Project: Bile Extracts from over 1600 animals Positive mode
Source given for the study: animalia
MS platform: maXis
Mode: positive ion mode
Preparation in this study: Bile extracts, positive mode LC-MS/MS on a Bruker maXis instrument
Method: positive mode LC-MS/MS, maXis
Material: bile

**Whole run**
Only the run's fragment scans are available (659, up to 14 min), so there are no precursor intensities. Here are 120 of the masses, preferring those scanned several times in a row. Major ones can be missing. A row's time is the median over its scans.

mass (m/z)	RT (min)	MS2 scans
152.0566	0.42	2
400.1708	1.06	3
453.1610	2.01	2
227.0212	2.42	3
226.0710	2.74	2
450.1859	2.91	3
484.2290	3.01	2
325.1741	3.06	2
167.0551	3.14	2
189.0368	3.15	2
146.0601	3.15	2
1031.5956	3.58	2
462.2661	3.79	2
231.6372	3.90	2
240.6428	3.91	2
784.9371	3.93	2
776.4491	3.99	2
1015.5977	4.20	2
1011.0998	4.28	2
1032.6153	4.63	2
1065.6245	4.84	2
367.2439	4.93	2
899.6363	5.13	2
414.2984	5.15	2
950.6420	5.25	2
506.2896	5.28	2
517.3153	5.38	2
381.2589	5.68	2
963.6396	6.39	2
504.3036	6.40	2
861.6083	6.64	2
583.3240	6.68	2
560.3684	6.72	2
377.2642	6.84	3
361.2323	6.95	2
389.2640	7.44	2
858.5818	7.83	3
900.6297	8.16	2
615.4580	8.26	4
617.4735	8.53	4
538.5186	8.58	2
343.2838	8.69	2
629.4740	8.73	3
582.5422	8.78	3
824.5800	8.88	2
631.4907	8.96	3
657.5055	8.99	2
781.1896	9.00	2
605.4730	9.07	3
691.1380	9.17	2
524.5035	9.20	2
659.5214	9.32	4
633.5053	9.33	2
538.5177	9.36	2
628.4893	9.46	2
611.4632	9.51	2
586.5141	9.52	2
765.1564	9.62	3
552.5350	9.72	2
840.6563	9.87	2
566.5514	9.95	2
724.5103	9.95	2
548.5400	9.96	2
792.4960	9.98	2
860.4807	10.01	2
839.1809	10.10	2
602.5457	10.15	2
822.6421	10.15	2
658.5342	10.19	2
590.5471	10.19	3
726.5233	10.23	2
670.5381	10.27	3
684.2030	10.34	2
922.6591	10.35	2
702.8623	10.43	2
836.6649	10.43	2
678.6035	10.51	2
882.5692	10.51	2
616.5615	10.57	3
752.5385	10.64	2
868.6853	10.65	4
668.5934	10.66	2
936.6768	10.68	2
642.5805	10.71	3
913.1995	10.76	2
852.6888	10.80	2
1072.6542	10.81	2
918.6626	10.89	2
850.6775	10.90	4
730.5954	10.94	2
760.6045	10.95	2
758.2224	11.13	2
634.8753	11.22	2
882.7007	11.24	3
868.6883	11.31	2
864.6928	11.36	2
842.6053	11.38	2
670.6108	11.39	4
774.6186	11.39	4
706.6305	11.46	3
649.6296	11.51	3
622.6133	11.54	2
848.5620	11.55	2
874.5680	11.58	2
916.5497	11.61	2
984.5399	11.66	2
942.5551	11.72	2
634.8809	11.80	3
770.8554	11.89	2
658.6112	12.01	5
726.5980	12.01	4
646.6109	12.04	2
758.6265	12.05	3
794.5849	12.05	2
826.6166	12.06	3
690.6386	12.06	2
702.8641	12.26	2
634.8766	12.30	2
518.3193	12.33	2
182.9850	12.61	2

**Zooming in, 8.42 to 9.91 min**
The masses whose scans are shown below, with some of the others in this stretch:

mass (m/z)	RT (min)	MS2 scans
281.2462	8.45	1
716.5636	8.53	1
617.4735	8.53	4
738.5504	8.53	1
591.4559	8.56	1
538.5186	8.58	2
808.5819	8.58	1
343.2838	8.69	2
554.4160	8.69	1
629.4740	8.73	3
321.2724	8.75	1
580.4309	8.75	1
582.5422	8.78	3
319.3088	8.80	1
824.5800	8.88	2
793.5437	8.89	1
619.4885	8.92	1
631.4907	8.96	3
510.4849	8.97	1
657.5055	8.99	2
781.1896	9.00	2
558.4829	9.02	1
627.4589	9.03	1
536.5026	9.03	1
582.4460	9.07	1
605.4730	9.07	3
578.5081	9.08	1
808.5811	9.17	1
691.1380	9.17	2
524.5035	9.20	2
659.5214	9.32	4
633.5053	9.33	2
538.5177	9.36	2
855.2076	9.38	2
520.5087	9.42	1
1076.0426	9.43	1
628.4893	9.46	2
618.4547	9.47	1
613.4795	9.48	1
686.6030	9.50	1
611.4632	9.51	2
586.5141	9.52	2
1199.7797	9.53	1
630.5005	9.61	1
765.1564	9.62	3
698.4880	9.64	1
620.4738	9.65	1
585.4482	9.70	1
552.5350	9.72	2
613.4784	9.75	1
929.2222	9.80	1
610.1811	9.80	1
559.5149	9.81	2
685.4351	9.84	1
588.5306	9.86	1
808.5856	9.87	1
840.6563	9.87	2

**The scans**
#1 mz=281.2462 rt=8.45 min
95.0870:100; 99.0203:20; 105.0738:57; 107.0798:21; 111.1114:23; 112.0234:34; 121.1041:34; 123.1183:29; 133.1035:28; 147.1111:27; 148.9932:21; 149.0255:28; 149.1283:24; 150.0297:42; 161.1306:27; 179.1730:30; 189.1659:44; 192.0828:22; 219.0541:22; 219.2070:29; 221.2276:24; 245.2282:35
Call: Tentative composition C18H33O2+. Much of the strong signal is not assigned to this ion.

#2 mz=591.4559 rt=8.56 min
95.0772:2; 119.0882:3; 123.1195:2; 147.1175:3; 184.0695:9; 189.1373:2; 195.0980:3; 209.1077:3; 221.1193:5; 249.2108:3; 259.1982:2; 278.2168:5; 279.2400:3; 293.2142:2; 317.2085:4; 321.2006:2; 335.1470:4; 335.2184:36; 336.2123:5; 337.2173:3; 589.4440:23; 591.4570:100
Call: Tentative composition C36H63O6+. A better scan would help confirm this.

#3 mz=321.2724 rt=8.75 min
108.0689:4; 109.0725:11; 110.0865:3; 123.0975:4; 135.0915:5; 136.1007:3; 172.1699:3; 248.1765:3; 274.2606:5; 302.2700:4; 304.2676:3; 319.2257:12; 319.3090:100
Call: Tentative composition C19H38NaO2+. This ion alone may not settle the call. Much of the strong signal is not assigned to this ion.

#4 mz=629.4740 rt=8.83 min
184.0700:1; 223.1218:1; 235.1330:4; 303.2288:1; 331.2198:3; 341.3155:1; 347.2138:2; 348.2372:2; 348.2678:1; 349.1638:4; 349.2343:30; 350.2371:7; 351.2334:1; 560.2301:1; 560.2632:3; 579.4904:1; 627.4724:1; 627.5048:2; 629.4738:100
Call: Tentative composition C37H66NaO6+. This ion alone may not settle the call. Estimated probability 0.54.
Fragment ions: 629.4738: C37H66NaO6+ (precursor); 349.1638: C17H26NaO6+; 331.2198: C19H32NaO3+; 235.1330: C14H19O3+

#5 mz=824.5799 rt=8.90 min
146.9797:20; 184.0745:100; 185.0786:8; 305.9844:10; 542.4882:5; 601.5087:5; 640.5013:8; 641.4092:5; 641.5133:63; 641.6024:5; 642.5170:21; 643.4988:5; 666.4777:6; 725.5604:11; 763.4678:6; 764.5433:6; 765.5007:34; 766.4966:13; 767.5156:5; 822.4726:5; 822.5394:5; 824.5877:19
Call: Tentative composition C44H84NNaO9P+. Estimated probability 0.54.
Fragment ions: 767.5156: C41H77NaO9P+ loss of C3H7N; 766.4966: C40H74NNaO9P+ loss of C4H10; 765.5007: C41H75NaO9P+ loss of C3H9N

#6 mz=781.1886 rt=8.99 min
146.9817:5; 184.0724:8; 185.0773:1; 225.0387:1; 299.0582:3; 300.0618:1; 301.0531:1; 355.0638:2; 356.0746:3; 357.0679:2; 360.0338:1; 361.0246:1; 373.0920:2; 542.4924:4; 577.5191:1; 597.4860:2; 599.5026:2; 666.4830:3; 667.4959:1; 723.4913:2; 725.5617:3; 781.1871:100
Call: Likely siloxane background ion. A better scan would help confirm this. Estimated probability 0.93.

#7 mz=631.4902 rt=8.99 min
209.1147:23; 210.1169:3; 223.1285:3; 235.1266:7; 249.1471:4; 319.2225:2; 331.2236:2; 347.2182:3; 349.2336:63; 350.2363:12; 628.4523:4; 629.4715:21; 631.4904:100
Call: Likely formula C37H68O6 ([M+Na]+, ion C37H68NaO6+). Estimated probability 0.72.
Fragment ions: 631.4904: C37H68NaO6+ (precursor); 223.1285: C11H20NaO3+

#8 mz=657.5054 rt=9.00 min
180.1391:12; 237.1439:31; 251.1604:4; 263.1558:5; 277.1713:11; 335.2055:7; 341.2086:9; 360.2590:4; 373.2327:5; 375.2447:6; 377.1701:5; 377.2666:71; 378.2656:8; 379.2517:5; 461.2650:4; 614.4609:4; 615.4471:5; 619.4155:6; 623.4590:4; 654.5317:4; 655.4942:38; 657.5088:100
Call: Tentative composition C39H70NaO6+.
Fragment ions: 657.5088: C39H70NaO6+ (precursor); 373.2327: C21H34NaO4+; 251.1604: C13H24NaO3+; 237.1439: C12H22NaO3+

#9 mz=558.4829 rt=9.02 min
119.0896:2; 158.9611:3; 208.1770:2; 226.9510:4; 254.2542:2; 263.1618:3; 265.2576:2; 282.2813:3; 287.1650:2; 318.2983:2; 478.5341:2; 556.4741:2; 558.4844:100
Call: Tentative composition C36H64NO3+. A better scan would help confirm this.

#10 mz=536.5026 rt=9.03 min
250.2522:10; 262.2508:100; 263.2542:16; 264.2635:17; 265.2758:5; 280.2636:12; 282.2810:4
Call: Tentatively the lipid Cer 34:2;O2 (C34H65NO3, [M+H]+). Estimated probability 0.54.
Fragment ions: 282.2810: C18H36NO+; 280.2636: C18H34NO+; 262.2508: C18H32N+; 250.2522: C17H32N+

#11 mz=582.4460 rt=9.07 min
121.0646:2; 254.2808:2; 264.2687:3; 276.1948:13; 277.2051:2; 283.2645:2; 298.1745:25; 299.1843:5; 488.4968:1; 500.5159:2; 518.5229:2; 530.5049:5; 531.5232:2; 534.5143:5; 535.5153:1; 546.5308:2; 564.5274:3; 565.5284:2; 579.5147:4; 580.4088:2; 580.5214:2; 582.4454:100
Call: Likely formula C35H61NO4 ([M+Na]+, ion C35H61NNaO4+). A better scan would help confirm this. Estimated probability 0.85.
Fragment ions: 582.4454: C35H61NNaO4+ (precursor); 298.1745: C17H25NNaO2+; 283.2645: C18H35O2+; 264.2687: C18H34N+; 254.2808: C17H36N+; 121.0646: C8H9O+

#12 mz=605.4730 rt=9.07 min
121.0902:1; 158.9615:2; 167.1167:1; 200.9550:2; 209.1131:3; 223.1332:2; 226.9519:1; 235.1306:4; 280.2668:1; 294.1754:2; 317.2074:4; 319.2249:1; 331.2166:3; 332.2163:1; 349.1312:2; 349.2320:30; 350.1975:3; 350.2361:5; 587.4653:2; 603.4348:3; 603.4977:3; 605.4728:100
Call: Tentative composition C37H65O6+. A better scan would help confirm this.

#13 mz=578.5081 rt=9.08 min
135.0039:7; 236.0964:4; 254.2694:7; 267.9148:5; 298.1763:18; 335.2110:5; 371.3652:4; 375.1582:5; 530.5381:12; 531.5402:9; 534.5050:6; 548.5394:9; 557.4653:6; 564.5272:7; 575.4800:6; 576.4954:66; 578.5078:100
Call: Ion formula C34H69NNaO4+; adduct and structure open. This ion alone may not settle the call.

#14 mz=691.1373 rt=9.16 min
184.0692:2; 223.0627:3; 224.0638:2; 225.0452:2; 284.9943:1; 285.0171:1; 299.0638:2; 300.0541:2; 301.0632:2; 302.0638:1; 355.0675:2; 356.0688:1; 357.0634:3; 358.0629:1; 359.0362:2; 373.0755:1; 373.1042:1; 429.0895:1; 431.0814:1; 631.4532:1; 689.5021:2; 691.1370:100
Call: Likely inorganic or metal-containing ion. A better scan would help confirm this. Estimated probability 0.75.

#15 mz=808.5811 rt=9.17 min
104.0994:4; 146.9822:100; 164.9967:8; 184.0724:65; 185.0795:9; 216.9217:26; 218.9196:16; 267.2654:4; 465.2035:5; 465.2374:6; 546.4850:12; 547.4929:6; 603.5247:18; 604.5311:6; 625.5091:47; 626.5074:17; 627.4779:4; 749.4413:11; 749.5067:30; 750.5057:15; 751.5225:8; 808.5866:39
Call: Probably PC 38:5, C46H82NO8P, as [M+H]+. Estimated probability 0.74.
Fragment ions: 808.5866: C46H83NO8P+ (precursor); 751.5225: C43H76O8P+ loss of C3H7N; 750.5057: C42H73NO8P+ loss of C4H10; 749.5067: C43H74O8P+ loss of C3H9N; 604.5311: C38H70NO4+; 546.4850: C35H64NO3+; 465.2374: C25H38O6P+; 185.0795: C9H13O4+; 184.0724: C5H15NO4P+; 146.9822: C4H4O4P+

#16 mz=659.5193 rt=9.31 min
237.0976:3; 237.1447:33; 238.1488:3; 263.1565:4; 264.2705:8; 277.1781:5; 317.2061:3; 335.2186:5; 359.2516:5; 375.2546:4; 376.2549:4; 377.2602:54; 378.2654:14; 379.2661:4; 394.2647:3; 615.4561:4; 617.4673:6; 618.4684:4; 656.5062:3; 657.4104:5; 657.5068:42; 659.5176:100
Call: Tentative composition C39H72NaO6+. A better scan would help confirm this.

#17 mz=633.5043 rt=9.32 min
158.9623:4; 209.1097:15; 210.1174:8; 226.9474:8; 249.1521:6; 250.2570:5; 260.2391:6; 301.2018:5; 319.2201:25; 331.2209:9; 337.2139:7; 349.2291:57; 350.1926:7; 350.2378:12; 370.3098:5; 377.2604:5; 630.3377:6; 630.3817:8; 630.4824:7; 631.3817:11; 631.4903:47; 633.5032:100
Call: Tentative composition C37H70NaO6+. A better scan would help confirm this.

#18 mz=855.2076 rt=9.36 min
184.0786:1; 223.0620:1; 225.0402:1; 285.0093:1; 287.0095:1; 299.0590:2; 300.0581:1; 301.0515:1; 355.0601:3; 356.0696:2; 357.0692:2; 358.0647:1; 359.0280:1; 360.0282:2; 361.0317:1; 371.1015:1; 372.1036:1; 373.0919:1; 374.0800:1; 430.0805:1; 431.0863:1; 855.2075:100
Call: Tentative composition C42H40NaO18+. A better scan would help confirm this. Estimated probability 0.63.
Fragment ions: 855.2075: C42H40NaO18+ (precursor); 285.0093: C7H9O12+; 225.0402: C10H9O6+

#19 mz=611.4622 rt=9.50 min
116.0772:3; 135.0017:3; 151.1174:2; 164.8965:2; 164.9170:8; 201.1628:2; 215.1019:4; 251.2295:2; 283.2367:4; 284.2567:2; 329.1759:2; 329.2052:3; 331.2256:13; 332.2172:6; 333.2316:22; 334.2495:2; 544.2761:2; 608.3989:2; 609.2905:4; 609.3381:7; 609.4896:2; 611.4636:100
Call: Tentative composition C39H63O5+. A better scan would help confirm this.

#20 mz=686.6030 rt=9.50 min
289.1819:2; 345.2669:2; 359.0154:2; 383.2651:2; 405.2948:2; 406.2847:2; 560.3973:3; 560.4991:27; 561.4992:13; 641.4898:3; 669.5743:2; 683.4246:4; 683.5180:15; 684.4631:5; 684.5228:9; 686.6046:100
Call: Likely inorganic or metal-containing ion. Estimated probability 0.80.

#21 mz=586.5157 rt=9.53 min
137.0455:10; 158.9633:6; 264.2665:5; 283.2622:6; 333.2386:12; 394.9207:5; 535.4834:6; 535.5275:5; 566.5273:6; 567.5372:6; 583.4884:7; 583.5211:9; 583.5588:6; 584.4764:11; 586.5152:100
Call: Tentative composition C38H68NO3+. A better scan would help confirm this.

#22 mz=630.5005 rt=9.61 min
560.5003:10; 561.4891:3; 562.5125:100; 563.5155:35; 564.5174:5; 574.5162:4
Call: Likely inorganic or metal-containing ion. Estimated probability 0.80.

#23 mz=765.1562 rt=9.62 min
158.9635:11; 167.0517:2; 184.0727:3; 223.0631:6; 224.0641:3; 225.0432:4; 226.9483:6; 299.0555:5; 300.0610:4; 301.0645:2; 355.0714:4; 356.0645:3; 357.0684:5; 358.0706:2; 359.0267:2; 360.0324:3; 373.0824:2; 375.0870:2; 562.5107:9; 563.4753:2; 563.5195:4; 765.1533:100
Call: Likely siloxane background ion. A better scan would help confirm this. Estimated probability 0.93.

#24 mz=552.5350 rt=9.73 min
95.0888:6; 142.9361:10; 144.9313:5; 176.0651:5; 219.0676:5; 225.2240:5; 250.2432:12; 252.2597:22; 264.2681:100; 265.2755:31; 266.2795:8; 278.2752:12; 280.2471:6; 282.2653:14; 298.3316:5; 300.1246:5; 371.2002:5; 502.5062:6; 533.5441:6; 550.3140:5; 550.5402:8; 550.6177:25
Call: Probably Cer 35:1;O2, C35H69NO3, as [M+H]+. Estimated probability 0.76.
Fragment ions: 264.2681: C18H34N+

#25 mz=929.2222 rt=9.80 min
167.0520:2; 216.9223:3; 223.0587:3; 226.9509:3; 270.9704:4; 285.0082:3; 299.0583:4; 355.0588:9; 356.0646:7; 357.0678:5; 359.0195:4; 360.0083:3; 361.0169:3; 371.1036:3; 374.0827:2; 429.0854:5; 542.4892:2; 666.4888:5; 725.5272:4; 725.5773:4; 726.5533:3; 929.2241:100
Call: Likely siloxane background ion. A better scan would help confirm this. Estimated probability 0.93.

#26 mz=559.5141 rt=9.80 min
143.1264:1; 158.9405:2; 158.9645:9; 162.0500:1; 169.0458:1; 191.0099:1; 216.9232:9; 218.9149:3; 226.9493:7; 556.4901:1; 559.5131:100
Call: Likely inorganic or metal-containing ion. Estimated probability 0.80.

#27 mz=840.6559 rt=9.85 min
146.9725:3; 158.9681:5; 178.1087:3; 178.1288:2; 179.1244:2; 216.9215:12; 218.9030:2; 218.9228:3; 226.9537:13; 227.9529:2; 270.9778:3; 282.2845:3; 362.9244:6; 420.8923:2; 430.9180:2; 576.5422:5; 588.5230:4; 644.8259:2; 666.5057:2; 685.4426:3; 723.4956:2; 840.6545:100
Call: Tentative composition C48H90NO10+. A better scan would help confirm this.

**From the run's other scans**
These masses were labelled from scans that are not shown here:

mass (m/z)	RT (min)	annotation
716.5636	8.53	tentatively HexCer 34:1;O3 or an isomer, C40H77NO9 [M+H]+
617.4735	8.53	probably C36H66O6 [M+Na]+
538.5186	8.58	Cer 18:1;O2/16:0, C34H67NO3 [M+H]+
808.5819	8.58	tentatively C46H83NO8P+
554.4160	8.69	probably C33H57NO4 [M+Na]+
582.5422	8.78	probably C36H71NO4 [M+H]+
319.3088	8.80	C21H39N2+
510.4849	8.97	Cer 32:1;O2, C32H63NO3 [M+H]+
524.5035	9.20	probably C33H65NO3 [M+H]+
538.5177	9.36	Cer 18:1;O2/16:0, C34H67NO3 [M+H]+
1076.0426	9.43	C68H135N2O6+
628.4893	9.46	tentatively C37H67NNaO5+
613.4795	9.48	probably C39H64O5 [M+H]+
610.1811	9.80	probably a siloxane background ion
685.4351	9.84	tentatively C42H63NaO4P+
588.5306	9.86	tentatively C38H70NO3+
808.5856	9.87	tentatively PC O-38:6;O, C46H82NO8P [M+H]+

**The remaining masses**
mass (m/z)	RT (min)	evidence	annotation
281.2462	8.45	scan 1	tentatively C18H33O2+ (the spectrum may be mixed)
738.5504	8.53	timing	probably [M+Na]+ of the molecule that gives 716.5636 (tentatively HexCer 34:1;O3 or an isomer)
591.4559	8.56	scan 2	tentatively C36H63O6+
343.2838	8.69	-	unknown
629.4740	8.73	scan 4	tentatively C37H66NaO6+
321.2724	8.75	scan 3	tentatively C19H38NaO2+ (the spectrum may be mixed)
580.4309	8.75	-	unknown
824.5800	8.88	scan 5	tentatively C44H84NNaO9P+
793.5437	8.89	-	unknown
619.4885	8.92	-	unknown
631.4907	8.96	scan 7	probably C37H68O6 [M+Na]+
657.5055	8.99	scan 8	tentatively C39H70NaO6+
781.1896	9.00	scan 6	probably a siloxane background ion
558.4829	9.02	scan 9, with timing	tentatively C36H64NO3+, though it may just be [M+Na]+ of the molecule that gives 536.5026 (tentatively Cer 34:2;O2)
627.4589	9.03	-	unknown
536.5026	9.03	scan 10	tentatively Cer 34:2;O2, C34H65NO3 [M+H]+
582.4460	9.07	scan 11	probably C35H61NO4 [M+Na]+
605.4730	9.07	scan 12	tentatively C37H65O6+
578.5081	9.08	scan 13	probably C34H69NNaO4+
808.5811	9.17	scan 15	likely PC 38:5, C46H82NO8P [M+H]+
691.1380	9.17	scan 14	probably an inorganic or metal-containing ion
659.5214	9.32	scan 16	tentatively C39H72NaO6+
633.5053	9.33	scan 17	tentatively C37H70NaO6+
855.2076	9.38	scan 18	tentatively C42H40NaO18+
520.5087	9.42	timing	probably [M+H-H2O]+ of the molecule that gives 538.5177 (Cer 18:1;O2/16:0)
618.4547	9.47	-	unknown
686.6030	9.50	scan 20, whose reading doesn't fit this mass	unknown
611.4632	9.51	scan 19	tentatively C39H63O5+
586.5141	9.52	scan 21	tentatively C38H68NO3+
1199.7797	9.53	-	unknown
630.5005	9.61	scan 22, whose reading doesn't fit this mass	unknown
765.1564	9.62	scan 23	probably a siloxane background ion
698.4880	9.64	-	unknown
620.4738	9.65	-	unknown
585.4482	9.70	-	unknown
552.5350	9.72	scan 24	likely Cer 35:1;O2, C35H69NO3 [M+H]+
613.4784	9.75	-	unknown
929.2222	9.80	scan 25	probably a siloxane background ion
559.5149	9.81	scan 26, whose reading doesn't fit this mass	unknown
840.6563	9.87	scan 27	tentatively C48H90NO10+

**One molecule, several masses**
- At 8.53 min, 2 masses probably come from one molecule, tentatively HexCer 34:1;O3 or an isomer (C40H77NO9): 716.5636 [M+H]+ and 738.5504 [M+Na]+.
- At 9.36 min, 2 masses probably come from one molecule, Cer 18:1;O2/16:0 (C34H67NO3): 538.5177 [M+H]+ and 520.5087 [M+H-H2O]+.